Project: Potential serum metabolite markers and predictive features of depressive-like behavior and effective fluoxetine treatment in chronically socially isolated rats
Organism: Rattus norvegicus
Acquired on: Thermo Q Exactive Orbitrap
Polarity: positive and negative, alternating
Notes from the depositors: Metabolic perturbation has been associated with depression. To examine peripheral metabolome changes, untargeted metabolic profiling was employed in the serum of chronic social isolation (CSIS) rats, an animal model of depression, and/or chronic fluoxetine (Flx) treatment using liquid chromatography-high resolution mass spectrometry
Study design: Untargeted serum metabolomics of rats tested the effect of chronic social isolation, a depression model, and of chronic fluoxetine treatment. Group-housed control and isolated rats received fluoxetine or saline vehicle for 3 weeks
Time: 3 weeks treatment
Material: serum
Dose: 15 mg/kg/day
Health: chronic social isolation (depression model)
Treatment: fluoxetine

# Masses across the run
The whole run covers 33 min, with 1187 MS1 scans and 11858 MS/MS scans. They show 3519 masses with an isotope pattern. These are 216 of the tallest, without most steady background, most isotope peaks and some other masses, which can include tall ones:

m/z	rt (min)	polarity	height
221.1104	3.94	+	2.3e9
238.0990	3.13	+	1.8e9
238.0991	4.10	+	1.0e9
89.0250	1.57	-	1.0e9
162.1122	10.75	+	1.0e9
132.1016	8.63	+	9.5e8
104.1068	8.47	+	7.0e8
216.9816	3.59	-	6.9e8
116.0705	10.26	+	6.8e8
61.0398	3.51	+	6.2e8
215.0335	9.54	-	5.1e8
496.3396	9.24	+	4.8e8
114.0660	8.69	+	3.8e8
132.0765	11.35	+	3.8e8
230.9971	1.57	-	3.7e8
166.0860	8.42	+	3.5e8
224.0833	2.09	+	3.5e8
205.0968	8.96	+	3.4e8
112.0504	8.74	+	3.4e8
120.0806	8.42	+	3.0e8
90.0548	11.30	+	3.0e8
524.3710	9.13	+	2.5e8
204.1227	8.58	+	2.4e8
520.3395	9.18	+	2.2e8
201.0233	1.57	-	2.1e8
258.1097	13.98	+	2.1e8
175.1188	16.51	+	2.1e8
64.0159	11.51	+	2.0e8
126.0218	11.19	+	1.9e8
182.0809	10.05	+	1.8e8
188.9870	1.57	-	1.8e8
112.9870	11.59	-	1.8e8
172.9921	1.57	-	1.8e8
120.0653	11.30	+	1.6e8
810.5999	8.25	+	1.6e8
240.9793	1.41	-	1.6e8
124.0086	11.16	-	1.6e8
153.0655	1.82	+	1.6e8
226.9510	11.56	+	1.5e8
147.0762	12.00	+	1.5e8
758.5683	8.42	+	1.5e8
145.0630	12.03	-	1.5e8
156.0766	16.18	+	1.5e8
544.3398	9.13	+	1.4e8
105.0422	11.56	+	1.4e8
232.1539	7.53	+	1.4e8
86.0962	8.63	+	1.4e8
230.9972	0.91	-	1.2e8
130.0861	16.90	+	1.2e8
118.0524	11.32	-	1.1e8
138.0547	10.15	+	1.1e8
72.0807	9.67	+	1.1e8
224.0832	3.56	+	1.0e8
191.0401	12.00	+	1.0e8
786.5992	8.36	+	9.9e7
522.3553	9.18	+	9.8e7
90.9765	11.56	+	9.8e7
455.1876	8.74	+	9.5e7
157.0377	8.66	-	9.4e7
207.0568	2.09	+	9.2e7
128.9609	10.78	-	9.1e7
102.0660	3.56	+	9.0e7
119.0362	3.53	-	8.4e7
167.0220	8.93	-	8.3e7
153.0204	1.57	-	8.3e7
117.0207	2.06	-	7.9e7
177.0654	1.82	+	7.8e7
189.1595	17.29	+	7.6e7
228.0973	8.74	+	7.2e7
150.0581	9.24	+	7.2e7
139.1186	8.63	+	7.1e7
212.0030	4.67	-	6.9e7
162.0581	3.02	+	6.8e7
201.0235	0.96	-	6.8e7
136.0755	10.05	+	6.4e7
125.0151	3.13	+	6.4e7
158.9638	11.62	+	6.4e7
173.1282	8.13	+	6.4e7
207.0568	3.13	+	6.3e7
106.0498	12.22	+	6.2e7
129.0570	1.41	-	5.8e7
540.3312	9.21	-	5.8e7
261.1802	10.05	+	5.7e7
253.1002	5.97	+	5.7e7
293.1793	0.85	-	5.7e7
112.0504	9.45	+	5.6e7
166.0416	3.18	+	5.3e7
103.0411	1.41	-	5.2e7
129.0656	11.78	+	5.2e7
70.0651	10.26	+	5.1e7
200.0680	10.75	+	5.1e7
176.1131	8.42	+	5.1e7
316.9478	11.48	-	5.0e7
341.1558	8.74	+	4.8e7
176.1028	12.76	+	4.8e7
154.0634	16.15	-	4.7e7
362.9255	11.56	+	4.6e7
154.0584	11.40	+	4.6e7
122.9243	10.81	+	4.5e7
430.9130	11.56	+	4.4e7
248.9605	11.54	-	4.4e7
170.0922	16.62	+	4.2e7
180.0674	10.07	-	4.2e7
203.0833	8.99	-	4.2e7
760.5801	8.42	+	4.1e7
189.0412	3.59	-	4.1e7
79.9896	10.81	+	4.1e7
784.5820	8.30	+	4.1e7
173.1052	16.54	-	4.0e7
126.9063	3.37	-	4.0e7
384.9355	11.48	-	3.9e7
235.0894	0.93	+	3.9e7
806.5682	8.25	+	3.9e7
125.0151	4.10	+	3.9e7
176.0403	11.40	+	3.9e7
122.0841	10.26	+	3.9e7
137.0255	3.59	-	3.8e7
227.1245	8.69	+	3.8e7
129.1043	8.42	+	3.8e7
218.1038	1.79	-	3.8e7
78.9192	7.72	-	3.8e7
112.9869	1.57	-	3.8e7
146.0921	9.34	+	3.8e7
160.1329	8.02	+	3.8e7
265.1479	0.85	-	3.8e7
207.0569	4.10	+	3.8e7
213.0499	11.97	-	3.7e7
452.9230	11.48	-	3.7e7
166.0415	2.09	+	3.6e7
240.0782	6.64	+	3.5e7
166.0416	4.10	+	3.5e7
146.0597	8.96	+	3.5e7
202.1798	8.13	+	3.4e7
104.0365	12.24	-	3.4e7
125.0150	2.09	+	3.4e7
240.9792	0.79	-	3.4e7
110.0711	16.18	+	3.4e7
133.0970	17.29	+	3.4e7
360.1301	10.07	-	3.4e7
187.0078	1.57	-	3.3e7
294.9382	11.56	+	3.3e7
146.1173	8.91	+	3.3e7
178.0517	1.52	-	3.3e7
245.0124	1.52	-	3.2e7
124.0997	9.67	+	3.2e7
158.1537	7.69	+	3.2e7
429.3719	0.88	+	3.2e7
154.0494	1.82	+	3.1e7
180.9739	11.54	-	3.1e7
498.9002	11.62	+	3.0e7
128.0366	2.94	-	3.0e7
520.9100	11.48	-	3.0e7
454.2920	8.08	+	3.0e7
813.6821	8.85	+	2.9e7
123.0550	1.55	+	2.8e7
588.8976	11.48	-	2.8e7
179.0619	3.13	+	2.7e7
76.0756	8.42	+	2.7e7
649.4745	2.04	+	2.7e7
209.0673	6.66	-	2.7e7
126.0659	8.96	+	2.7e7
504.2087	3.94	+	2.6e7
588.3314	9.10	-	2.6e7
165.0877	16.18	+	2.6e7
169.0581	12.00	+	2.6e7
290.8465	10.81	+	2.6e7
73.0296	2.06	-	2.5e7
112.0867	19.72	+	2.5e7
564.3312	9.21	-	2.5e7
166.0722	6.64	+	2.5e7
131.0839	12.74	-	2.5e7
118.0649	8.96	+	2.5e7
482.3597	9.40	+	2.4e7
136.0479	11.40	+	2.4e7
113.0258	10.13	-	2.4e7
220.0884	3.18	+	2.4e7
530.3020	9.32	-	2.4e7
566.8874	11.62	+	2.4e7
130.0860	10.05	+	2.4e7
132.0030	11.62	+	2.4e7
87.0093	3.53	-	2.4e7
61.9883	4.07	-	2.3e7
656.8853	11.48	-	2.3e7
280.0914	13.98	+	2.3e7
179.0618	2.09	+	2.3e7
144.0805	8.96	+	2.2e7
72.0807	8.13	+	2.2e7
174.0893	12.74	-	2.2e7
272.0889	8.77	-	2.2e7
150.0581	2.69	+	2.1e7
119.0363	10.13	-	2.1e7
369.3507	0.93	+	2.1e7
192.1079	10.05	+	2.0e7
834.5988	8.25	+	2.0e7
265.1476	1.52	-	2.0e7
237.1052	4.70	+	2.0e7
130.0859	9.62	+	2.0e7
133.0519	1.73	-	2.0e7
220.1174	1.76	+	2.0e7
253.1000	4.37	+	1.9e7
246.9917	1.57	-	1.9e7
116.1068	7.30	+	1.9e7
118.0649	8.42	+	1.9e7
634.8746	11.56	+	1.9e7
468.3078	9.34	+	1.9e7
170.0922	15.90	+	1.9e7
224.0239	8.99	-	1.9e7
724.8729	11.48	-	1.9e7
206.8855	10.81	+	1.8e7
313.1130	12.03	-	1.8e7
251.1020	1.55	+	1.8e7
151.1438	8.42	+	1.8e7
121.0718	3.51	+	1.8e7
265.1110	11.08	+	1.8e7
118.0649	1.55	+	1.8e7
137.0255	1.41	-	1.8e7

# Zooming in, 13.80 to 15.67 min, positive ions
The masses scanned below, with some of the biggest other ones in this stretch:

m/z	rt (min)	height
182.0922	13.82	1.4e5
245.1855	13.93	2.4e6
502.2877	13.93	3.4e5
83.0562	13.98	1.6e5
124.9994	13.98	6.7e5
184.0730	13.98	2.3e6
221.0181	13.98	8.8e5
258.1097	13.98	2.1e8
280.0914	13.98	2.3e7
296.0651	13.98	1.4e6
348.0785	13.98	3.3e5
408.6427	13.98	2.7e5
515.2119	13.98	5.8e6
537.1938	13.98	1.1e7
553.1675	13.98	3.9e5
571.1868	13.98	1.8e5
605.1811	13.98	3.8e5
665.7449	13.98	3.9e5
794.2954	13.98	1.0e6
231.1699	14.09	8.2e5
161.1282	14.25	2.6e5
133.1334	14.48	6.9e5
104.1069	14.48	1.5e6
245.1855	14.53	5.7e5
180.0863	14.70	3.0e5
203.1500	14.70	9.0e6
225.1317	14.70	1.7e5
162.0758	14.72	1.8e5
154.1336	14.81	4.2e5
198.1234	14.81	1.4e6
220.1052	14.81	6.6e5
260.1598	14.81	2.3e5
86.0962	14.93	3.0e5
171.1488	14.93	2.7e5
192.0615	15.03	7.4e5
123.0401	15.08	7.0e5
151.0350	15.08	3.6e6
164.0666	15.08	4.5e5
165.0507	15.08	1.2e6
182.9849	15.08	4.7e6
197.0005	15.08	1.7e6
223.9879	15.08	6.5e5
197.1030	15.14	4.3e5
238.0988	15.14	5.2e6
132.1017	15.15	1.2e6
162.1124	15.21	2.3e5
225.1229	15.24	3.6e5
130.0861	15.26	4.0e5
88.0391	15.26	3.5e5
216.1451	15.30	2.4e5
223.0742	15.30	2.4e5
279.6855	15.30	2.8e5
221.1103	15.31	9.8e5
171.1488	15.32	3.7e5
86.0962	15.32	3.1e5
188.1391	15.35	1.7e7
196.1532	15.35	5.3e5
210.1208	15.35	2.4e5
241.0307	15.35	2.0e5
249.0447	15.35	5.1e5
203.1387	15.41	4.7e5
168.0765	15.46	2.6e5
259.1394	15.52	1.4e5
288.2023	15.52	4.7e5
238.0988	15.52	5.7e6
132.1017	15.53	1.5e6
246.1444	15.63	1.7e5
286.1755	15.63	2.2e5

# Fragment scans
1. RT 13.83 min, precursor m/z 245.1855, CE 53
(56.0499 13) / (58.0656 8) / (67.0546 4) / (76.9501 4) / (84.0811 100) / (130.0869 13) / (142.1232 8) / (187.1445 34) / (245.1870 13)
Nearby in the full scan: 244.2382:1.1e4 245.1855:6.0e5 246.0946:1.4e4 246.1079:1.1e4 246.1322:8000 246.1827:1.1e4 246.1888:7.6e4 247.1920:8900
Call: Ion formula C12H25N2O3+; adduct and structure open. (p = 0.98). Likely class: Carboxylic acids and derivatives.
Peak formulas, by exact mass: m/z 245.1870 C12H25N2O3+ (precursor) | m/z 187.1445 C9H19N2O2+ loss of C3H6O | m/z 142.1232 C8H16NO+ loss of C4H9NO2 | m/z 130.0869 C6H12NO2+ loss of C6H13NO | m/z 84.0811 C5H10N+ loss of C7H15NO3 | m/z 67.0546 C5H7+ loss of C7H18N2O3 | m/z 58.0656 C3H8N+ loss of C9H17NO3 | m/z 56.0499 C3H6N+ loss of C9H19NO3

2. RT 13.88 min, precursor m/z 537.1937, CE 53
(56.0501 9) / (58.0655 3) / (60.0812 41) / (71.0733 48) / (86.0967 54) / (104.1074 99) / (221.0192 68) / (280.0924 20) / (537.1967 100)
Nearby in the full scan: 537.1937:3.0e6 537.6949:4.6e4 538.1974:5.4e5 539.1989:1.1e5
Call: Ion formula C16H40N2NaO12P2+; adduct and structure open. (p = 0.97).
Peak formulas, by exact mass: m/z 537.1967 C16H40N2NaO12P2+ (precursor) | m/z 280.0924 C8H20NNaO6P+ | m/z 104.1074 C5H14NO+ | m/z 86.0967 C5H12N+ | m/z 60.0812 C3H10N+ | m/z 56.0501 C3H6N+

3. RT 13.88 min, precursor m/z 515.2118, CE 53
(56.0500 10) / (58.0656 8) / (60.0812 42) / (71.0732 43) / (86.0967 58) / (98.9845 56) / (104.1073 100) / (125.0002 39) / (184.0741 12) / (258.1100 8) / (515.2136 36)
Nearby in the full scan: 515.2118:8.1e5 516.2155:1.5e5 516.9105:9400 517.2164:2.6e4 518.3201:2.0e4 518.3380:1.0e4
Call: Ion formula C16H41N2O12P2+; adduct and structure open. (p = 0.97). Likely class: Glycerophospholipids.
Peak formulas, by exact mass: m/z 515.2136 C16H41N2O12P2+ (precursor) | m/z 184.0741 C5H15NO4P+ | m/z 125.0002 C2H6O4P+ | m/z 104.1073 C5H14NO+ | m/z 98.9845 H4O4P+ | m/z 86.0967 C5H12N+ | m/z 60.0812 C3H10N+ | m/z 58.0656 C3H8N+ | m/z 56.0500 C3H6N+

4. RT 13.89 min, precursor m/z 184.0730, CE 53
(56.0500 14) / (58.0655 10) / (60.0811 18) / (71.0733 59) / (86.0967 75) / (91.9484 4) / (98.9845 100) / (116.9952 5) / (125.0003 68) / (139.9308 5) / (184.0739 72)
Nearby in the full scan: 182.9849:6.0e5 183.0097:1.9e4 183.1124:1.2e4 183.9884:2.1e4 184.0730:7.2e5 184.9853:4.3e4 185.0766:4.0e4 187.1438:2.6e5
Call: Ion formula C5H15NO4P+; adduct and structure open. (p = 1.00).
Peak formulas, by exact mass: m/z 184.0739 C5H15NO4P+ (precursor) | m/z 125.0003 C2H6O4P+ loss of C3H9N | m/z 98.9845 H4O4P+ loss of C5H11N | m/z 86.0967 C5H12N+ loss of H3PO4 | m/z 60.0811 C3H10N+ loss of C2H5O4P | m/z 58.0655 C3H8N+ loss of C2H7O4P | m/z 56.0500 C3H6N+

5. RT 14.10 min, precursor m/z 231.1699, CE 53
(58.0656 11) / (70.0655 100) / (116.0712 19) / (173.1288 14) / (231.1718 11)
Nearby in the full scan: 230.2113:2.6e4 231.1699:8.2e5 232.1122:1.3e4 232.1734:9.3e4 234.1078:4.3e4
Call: Ion formula C11H23N2O3+; adduct and structure open. (p = 0.98).
Peak formulas, by exact mass: m/z 231.1718 C11H23N2O3+ (precursor) | m/z 173.1288 C8H17N2O2+ loss of C3H6O | m/z 116.0712 C5H10NO2+ loss of C6H13NO | m/z 70.0655 C4H8N+ loss of C7H15NO3 | m/z 58.0656 C3H8N+ loss of C8H15NO3

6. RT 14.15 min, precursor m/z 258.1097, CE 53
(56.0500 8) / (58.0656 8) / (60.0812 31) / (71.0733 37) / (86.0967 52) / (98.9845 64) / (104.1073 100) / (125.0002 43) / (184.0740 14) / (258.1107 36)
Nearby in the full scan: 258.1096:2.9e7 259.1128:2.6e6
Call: Glycero-3-phosphocholine, C8H21NO6P, [M]+, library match (level 2). SMILES C[N+](C)(C)CCOP(=O)(O)OCC(O)CO.
Peak formulas, by exact mass: m/z 258.1107 C8H21NO6P+ (precursor) | m/z 184.0740 C5H15NO4P+ loss of C3H6O2 | m/z 125.0002 C2H6O4P+ loss of C6H15NO2 | m/z 104.1073 C5H14NO+ loss of C3H7O5P | m/z 98.9845 H4O4P+ loss of C8H17NO2 | m/z 86.0967 C5H12N+ loss of C3H9O6P | m/z 60.0812 C3H10N+ loss of C5H11O6P | m/z 58.0656 C3H8N+ | m/z 56.0500 C3H6N+

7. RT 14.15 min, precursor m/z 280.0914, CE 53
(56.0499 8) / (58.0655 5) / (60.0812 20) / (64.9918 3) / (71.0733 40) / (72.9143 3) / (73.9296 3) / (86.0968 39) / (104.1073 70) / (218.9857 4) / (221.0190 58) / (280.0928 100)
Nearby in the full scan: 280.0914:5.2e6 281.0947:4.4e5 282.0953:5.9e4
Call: Glycero-3-phosphocholine, C8H20NO6P, [M+Na]+, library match (level 2). SMILES C[N+](C)(C)CCOP(=O)([O-])OCC(O)CO.
Peak formulas, by exact mass: m/z 280.0928 C8H20NNaO6P+ (precursor) | m/z 221.0190 C5H11NaO6P+ (*CCOP(=O)([O-])OCC(O)CO) | m/z 104.1073 C5H14NO+ choline | m/z 86.0968 C5H12N+ loss of C3H8NaO6P | m/z 60.0812 C3H10N+ protonated trimethylamine | m/z 58.0655 C3H8N+ dimethyliminium

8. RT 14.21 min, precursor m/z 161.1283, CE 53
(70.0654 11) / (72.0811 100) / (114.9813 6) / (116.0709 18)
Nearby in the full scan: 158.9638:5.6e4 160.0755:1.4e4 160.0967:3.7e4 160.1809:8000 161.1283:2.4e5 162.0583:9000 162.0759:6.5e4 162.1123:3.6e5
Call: Ion formula C7H17N2O2+; adduct and structure open. (p = 1.00). Likely class: Carboxylic acids and derivatives.
Peak formulas, by exact mass: m/z 116.0709 C5H10NO2+ loss of C2H7N | m/z 72.0811 C4H10N+ loss of C3H7NO2 | m/z 70.0654 C4H8N+ loss of C3H9NO2

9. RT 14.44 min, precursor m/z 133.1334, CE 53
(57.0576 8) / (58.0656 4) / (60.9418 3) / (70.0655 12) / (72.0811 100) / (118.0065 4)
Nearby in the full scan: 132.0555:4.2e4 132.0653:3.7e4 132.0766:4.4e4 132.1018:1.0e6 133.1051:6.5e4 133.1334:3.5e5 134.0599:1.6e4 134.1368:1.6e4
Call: Ion formula C6H17N2O+; adduct and structure open. (p = 1.00).
Peak formulas, by exact mass: m/z 72.0811 C4H10N+ loss of C2H7NO | m/z 70.0655 C4H8N+ | m/z 58.0656 C3H8N+ loss of C3H9NO

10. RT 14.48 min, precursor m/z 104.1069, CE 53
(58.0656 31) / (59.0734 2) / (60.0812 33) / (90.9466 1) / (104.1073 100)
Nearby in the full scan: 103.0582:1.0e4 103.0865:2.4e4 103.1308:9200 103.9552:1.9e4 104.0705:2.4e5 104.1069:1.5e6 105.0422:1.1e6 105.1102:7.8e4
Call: Best structure, with high confidence: Choline, C[N+](C)(C)CCO (C5H14NO, [M]+). (p = 0.92).
Peak formulas, by exact mass: m/z 104.1073 C5H14NO+ (precursor) | m/z 60.0812 C3H10N+ protonated trimethylamine | m/z 58.0656 C3H8N+ dimethyliminium
Chance of each structure for C5H14NO [M]+: Choline, C[N+](C)(C)CCO 92% | none of these 8%

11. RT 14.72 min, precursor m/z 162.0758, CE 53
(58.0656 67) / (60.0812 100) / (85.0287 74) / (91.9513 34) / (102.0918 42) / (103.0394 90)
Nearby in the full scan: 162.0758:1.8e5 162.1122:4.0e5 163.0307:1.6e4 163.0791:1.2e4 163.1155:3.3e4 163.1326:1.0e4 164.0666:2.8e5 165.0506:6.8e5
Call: Ion formula C6H12NO4+; adduct and structure open. (p = 1.00).
Peak formulas, by exact mass: m/z 103.0394 C4H7O3+ loss of C2H5NO | m/z 85.0287 C4H5O2+ loss of C2H7NO2 | m/z 60.0812 C3H10N+ loss of C3H2O4 | m/z 58.0656 C3H8N+ loss of C3H4O4
Chance of each structure for C6H11NO4 [M+H]+: 3-aminoadipic acid, NC(CCC(=O)O)CC(=O)O 5% | Aminoadipate, NC(CCCC(=O)O)C(=O)O 4% | 6-amino-4-hydroxy-6-oxohexanoic acid, NC(=O)CC(O)CCC(=O)O 4% | none of these 87%

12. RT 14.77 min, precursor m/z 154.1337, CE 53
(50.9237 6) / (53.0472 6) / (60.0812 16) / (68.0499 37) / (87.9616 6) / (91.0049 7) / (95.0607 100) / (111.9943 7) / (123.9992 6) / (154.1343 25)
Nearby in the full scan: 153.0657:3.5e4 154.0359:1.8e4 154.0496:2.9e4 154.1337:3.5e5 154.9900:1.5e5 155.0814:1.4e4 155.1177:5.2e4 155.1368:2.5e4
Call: Ion formula C8H16N3+; adduct and structure open. Possibly formed in the source. (p = 1.00).
Peak formulas, by exact mass: m/z 154.1343 C8H16N3+ (precursor) | m/z 95.0607 C5H7N2+ loss of C3H9N | m/z 68.0499 C4H6N+ loss of C4H10N2 | m/z 60.0812 C3H10N+ loss of C5H6N2

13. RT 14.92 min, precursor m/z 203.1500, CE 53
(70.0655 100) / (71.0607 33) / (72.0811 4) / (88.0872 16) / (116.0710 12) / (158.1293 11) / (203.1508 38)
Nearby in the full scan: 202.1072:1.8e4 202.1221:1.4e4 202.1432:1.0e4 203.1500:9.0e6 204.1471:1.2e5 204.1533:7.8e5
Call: Best structure, with high confidence: Symmetric dimethylarginine, CN=C(NC)NCCCC(N)C(=O)O (C8H18N4O2, [M+H]+). (p = 0.92). Likely class: Carboxylic acids and derivatives.
Peak formulas, by exact mass: m/z 203.1508 C8H19N4O2+ (precursor) | m/z 158.1293 C7H16N3O+ loss of CH3NO | m/z 116.0710 C5H10NO2+ (*CCCC(N)C(=O)O) | m/z 88.0872 C3H10N3+ loss of C5H9NO2 | m/z 71.0607 C3H7N2+ loss of C5H12N2O2 | m/z 70.0655 C4H8N+ loss of C4H11N3O2
Chance of each structure for C8H18N4O2 [M+H]+: Symmetric dimethylarginine, CN=C(NC)NCCCC(N)C(=O)O 92% | none of these 8%

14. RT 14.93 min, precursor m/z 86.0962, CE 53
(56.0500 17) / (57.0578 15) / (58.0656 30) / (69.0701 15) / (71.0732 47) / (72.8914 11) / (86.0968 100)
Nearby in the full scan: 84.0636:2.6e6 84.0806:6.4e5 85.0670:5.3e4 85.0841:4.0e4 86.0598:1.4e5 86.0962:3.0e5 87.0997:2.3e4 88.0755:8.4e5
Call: Ion formula C5H12N+; adduct and structure open. (p = 1.00).
Peak formulas, by exact mass: m/z 86.0968 C5H12N+ (precursor) | m/z 69.0701 C5H9+ loss of NH3 | m/z 58.0656 C3H8N+ loss of C2H4 | m/z 56.0500 C3H6N+ loss of C2H6

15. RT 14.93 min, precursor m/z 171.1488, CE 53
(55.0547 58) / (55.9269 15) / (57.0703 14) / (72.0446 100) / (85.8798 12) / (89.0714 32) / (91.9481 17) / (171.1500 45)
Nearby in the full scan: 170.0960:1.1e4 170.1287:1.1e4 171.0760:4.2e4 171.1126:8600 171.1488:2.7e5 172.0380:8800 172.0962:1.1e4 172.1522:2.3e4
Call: C9H19N2O+; most likely C9H18N2O as [M+H]+. No structure assigned. (p = 0.96).
Peak formulas, by exact mass: m/z 171.1500 C9H19N2O+ (precursor) | m/z 89.0714 C3H9N2O+ loss of C6H10 | m/z 72.0446 C3H6NO+ loss of C6H13N | m/z 57.0703 C4H9+ loss of C5H10N2O | m/z 55.0547 C4H7+ loss of C5H12N2O
Chance of each structure for C9H18N2O [M+H]+: 3-Cyclohexyl-1,1-dimethylurea, CN(C)C(=O)NC1CCCCC1 32% | N,N,4,4,6-pentamethyl-5,6-dihydro-1,3-oxazin-2-amine, CC1CC(C)(C)N=C(N(C)C)O1 5% | none of these 63%

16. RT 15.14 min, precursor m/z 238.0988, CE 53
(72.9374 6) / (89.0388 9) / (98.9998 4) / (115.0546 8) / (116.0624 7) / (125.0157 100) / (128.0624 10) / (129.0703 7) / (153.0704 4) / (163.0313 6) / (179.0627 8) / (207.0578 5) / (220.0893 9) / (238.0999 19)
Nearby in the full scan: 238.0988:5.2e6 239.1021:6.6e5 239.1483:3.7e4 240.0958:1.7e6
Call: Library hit: Ketamine; C13H16ClNO; [M+H]+; C1CCC(=O)C(NC)(c2ccccc2Cl)C1. Isomers are not excluded.
Peak formulas, by exact mass: m/z 238.0999 C13H17ClNO+ (precursor) | m/z 163.0313 C10H8Cl+ loss of C3H9NO | m/z 129.0703 C10H9+ loss of C3H8ClNO | m/z 128.0624 C10H8+• | m/z 125.0157 C7H6Cl+ chlorobenzyl | m/z 115.0546 C9H7+ loss of C4H10ClNO | m/z 98.9998 C5H4Cl+ loss of C8H13NO | m/z 89.0388 C7H5+ loss of C6H12ClNO

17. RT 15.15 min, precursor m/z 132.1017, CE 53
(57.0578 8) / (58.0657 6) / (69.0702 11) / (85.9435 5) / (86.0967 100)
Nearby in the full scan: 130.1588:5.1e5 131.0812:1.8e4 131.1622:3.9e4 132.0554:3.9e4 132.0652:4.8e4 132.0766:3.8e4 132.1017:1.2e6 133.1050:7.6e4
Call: C6H14NO2+; most likely C6H13NO2 as [M+H]+. No structure assigned. (p = 0.99).
Peak formulas, by exact mass: m/z 86.0967 C5H12N+ loss of CH2O2 | m/z 69.0702 C5H9+ loss of CH5NO2 | m/z 58.0657 C3H8N+ loss of C3H6O2
Chance of each structure for C6H13NO2 [M+H]+: Isoleucine, CCC(C)C(N)C(=O)O 18% | none of these 82%

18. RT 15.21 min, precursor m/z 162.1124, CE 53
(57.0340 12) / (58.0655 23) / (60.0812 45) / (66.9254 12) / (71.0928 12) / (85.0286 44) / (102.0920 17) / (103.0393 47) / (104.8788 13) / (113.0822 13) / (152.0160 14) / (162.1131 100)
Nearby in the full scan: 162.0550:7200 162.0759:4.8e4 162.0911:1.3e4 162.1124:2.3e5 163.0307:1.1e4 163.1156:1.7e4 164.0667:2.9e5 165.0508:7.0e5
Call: Ion formula C7H16NO3+; adduct and structure open. (p = 1.00).
Peak formulas, by exact mass: m/z 162.1131 C7H16NO3+ (precursor) | m/z 103.0393 C4H7O3+ loss of C3H9N | m/z 102.0920 C5H12NO+ loss of C2H4O2 | m/z 85.0286 C4H5O2+ | m/z 60.0812 C3H10N+ loss of C4H6O3 | m/z 58.0655 C3H8N+ loss of C4H8O3 | m/z 57.0340 C3H5O+ loss of C4H11NO2

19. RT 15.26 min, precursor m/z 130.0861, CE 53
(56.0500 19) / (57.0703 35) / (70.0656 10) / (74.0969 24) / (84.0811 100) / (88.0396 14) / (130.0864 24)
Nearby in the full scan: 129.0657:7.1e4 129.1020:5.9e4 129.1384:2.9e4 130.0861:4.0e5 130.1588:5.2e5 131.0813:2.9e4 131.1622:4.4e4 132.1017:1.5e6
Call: Ion formula C6H12NO2+; adduct and structure open. Possibly formed in the source. (p = 1.00).
Peak formulas, by exact mass: m/z 130.0864 C6H12NO2+ (precursor) | m/z 88.0396 C3H6NO2+ loss of C3H6 | m/z 84.0811 C5H10N+ loss of CH2O2 | m/z 74.0969 C4H12N+ loss of C2O2 | m/z 70.0656 C4H8N+ loss of C2H4O2 | m/z 57.0703 C4H9+ loss of C2H3NO2 | m/z 56.0500 C3H6N+ loss of C3H6O2

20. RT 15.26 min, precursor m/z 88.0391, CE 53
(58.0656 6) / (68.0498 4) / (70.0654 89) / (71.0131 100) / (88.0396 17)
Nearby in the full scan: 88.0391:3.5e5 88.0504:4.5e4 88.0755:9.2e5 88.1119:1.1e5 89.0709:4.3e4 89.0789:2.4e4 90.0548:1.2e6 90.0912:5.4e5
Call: Ion formula C3H6NO2+; adduct and structure open. (p = 0.99).
Peak formulas, by exact mass: m/z 88.0396 C3H6NO2+ (precursor) | m/z 71.0131 C3H3O2+ loss of NH3

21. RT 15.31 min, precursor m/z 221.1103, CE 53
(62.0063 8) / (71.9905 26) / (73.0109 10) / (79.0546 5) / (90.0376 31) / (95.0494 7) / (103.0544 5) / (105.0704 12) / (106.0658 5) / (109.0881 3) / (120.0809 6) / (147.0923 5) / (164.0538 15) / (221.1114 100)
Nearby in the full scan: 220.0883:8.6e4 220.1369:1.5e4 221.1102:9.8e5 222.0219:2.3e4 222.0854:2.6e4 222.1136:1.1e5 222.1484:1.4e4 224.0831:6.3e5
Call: C12H16N2S, [M+H]+: Xylazine or an isomer (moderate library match). C1(Nc2c(C)cccc2C)=NCCCS1.
Peak formulas, by exact mass: m/z 221.1114 C12H17N2S+ (precursor) | m/z 164.0538 C9H10NS+ loss of C3H7N | m/z 147.0923 C9H11N2+ loss of C3H6S | m/z 120.0809 C8H10N+ loss of C4H7NS | m/z 106.0658 C7H8N+ loss of C5H9NS | m/z 105.0704 C8H9+ loss of C4H8N2S | m/z 103.0544 C8H7+ loss of C4H10N2S | m/z 90.0376 C3H8NS+ loss of C9H9N | m/z 73.0109 C3H5S+ loss of C9H12N2 | m/z 71.9905 C2H2NS+ loss of C10H15N | m/z 62.0063 CH4NS+ loss of C11H13N

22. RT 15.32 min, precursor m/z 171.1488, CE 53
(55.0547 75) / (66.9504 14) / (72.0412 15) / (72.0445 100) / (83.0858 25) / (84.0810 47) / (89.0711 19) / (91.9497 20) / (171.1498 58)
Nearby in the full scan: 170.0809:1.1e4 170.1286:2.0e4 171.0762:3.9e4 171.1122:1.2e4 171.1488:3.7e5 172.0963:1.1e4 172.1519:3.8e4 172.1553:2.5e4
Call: C9H19N2O+; most likely C9H18N2O as [M+H]+. No structure assigned. (p = 0.86).
Peak formulas, by exact mass: m/z 171.1498 C9H19N2O+ (precursor) | m/z 89.0711 C3H9N2O+ loss of C6H10 | m/z 84.0810 C5H10N+ loss of C4H9NO | m/z 83.0858 C6H11+ loss of C3H8N2O | m/z 72.0445 C3H6NO+ loss of C6H13N | m/z 55.0547 C4H7+ loss of C5H12N2O
Chance of each structure for C9H18N2O [M+H]+: 3-Cyclohexyl-1,1-dimethylurea, CN(C)C(=O)NC1CCCCC1 27% | none of these 73%

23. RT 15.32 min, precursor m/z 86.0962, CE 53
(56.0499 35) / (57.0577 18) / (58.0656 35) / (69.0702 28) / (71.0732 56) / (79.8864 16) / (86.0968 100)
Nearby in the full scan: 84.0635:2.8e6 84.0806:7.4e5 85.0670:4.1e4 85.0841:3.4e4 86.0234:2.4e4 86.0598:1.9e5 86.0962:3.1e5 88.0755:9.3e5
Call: Ion formula C5H12N+; adduct and structure open. (p = 1.00).
Peak formulas, by exact mass: m/z 86.0968 C5H12N+ (precursor) | m/z 69.0702 C5H9+ loss of NH3 | m/z 58.0656 C3H8N+ loss of C2H4 | m/z 56.0499 C3H6N+ loss of C2H6

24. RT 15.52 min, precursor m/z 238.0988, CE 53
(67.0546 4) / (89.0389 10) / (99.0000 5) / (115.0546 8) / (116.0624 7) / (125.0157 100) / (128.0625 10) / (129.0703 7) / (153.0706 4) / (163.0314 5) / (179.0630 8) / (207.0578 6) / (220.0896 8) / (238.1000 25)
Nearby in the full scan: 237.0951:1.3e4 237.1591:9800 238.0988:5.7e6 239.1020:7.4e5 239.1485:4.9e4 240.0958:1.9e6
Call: C13H16ClNO, seen as [M+H]+. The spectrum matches Ketamine, CNC1(c2ccccc2Cl)CCCCC1=O (MSI level 2).
Peak formulas, by exact mass: m/z 238.1000 C13H17ClNO+ (precursor) | m/z 163.0314 C10H8Cl+ loss of C3H9NO | m/z 129.0703 C10H9+ loss of C3H8ClNO | m/z 128.0625 C10H8+• | m/z 125.0157 C7H6Cl+ chlorobenzyl | m/z 115.0546 C9H7+ loss of C4H10ClNO | m/z 99.0000 C5H4Cl+ loss of C8H13NO | m/z 89.0389 C7H5+ loss of C6H12ClNO | m/z 67.0546 C5H7+ loss of C8H10ClNO

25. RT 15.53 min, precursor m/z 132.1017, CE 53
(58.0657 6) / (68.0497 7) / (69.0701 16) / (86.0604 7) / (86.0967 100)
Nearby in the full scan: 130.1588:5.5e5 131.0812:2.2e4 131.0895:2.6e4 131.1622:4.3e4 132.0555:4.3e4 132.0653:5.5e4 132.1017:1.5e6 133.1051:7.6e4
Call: Ion formula C6H14NO2+; adduct and structure open. (p = 1.00).
Peak formulas, by exact mass: m/z 86.0967 C5H12N+ loss of CH2O2 | m/z 86.0604 C4H8NO+ loss of C2H6O | m/z 69.0701 C5H9+ loss of CH5NO2 | m/z 68.0497 C4H6N+ | m/z 58.0657 C3H8N+ loss of C3H6O2

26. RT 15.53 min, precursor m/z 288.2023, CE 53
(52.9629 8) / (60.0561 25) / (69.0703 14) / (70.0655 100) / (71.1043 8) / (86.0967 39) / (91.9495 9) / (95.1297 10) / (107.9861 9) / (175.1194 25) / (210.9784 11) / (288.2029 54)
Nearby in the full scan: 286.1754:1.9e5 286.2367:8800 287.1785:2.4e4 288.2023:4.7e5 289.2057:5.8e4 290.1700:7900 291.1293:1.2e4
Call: C12H26N5O3+; most likely C12H25N5O3 as [M+H]+. No structure assigned. (p = 0.97).
Peak formulas, by exact mass: m/z 288.2029 C12H26N5O3+ (precursor) | m/z 175.1194 C6H15N4O2+ loss of C6H11NO | m/z 86.0967 C5H12N+ | m/z 70.0655 C4H8N+ | m/z 69.0703 C5H9+

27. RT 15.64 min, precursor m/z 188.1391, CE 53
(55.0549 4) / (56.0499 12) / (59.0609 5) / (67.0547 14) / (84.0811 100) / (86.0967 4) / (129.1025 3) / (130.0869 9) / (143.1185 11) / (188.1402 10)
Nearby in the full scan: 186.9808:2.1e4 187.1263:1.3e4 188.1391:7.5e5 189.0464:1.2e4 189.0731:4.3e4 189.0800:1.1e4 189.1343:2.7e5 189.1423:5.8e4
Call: Putatively NIL (C8H17N3O2, [M+H]+): O=C(O)C(N)CCCCN=C(C)N.
Peak formulas, by exact mass: m/z 188.1402 C8H18N3O2+ (precursor) | m/z 143.1185 C7H15N2O+ loss of CH3NO | m/z 130.0869 C6H12NO2+ (*CCCCC(N)C(=O)O) | m/z 86.0967 C5H12N+ loss of C3H6N2O2 | m/z 84.0811 C5H10N+ loss of C3H8N2O2 | m/z 67.0547 C5H7+ loss of C3H11N3O2 | m/z 59.0609 C2H7N2+ loss of C6H11NO2 | m/z 55.0549 C4H7+ loss of C4H11N3O2

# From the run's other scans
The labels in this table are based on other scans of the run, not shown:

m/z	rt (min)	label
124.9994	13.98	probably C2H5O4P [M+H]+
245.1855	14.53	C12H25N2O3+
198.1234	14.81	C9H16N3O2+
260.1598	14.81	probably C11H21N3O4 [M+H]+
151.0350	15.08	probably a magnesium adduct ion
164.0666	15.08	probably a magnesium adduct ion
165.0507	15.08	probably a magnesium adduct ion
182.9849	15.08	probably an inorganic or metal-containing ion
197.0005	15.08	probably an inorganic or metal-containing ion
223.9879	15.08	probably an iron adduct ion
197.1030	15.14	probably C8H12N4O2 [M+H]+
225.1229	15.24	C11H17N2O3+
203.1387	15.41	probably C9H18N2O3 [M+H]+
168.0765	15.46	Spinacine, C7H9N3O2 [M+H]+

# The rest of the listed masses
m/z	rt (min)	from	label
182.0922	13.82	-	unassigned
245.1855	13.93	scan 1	C12H25N2O3+
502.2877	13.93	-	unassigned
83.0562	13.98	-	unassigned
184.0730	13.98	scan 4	C5H15NO4P+
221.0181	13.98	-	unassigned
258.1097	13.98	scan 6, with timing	putatively Glycero-3-phosphocholine, C8H21NO6P [M]+, though it may just be [M+H]+ of the molecule that gives 280.0914 (putatively Glycero-3-phosphocholine)
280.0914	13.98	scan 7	putatively Glycero-3-phosphocholine, C8H20NO6P [M+Na]+
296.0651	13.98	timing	probably [M+K]+ of the molecule that gives 280.0914 (putatively Glycero-3-phosphocholine)
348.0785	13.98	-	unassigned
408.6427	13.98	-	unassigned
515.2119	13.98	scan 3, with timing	probably [2M+H]+ of the molecule that gives 280.0914 (putatively Glycero-3-phosphocholine)
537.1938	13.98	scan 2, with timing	probably [2M+Na]+ of the molecule that gives 280.0914 (putatively Glycero-3-phosphocholine)
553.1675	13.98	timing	probably [2M+K]+ of the molecule that gives 280.0914 (putatively Glycero-3-phosphocholine)
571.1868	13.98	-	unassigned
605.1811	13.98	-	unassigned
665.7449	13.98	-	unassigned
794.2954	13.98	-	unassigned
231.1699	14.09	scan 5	C11H23N2O3+
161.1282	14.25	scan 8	C7H17N2O2+
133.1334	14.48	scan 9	C6H17N2O+
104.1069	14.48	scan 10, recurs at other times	Choline, C5H14NO [M]+ (perhaps background, or a peak's tail)
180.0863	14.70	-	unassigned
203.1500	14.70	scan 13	Symmetric dimethylarginine, C8H18N4O2 [M+H]+
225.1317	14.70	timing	probably [M+Na]+ of the molecule that gives 203.1500 (Symmetric dimethylarginine)
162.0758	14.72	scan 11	C6H12NO4+
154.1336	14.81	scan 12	C8H16N3+
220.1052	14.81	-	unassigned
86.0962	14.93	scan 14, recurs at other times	C5H12N+ (perhaps background, or a peak's tail)
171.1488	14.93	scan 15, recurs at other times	probably C9H18N2O [M+H]+ (perhaps background, or a peak's tail)
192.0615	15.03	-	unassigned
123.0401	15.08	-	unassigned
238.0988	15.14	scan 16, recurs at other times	putatively Ketamine, C13H16ClNO [M+H]+ (perhaps background, or a peak's tail)
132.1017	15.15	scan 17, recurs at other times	probably C6H13NO2 [M+H]+ (perhaps background, or a peak's tail)
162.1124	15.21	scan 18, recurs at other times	C7H16NO3+ (perhaps background, or a peak's tail)
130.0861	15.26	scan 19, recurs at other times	C6H12NO2+ (perhaps background, or a peak's tail)
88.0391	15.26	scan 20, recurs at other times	C3H6NO2+ (perhaps background, or a peak's tail)
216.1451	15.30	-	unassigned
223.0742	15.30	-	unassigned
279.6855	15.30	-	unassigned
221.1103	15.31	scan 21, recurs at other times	tentatively Xylazine or an isomer, C12H16N2S [M+H]+ (perhaps background, or a peak's tail)
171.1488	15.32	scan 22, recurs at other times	probably C9H18N2O [M+H]+ (perhaps background, or a peak's tail)
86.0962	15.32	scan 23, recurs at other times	C5H12N+ (perhaps background, or a peak's tail)
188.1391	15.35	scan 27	putatively NIL, C8H17N3O2 [M+H]+
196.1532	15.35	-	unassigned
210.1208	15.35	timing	probably [M+Na]+ of the molecule that gives 188.1391 (putatively NIL)
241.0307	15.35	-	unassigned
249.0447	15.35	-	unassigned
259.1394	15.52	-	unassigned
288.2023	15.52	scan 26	probably C12H25N5O3 [M+H]+
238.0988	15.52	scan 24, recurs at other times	putatively Ketamine, C13H16ClNO [M+H]+ (perhaps background, or a peak's tail)
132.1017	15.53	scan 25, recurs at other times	C6H14NO2+ (perhaps background, or a peak's tail)
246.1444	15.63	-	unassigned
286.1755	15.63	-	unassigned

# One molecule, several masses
- At 13.98 min, 5 masses probably come from one molecule, putatively Glycero-3-phosphocholine (C8H20NO6P): 280.0914 [M+Na]+, 296.0651 [M+K]+, 515.2119 [2M+H]+, 537.1938 [2M+Na]+ and 553.1675 [2M+K]+.
- At 14.70 min, 2 masses probably come from one molecule, Symmetric dimethylarginine (C8H18N4O2): 203.1500 [M+H]+ and 225.1317 [M+Na]+.
- At 15.35 min, 2 masses probably come from one molecule, putatively NIL (C8H17N3O2): 188.1391 [M+H]+ and 210.1208 [M+Na]+.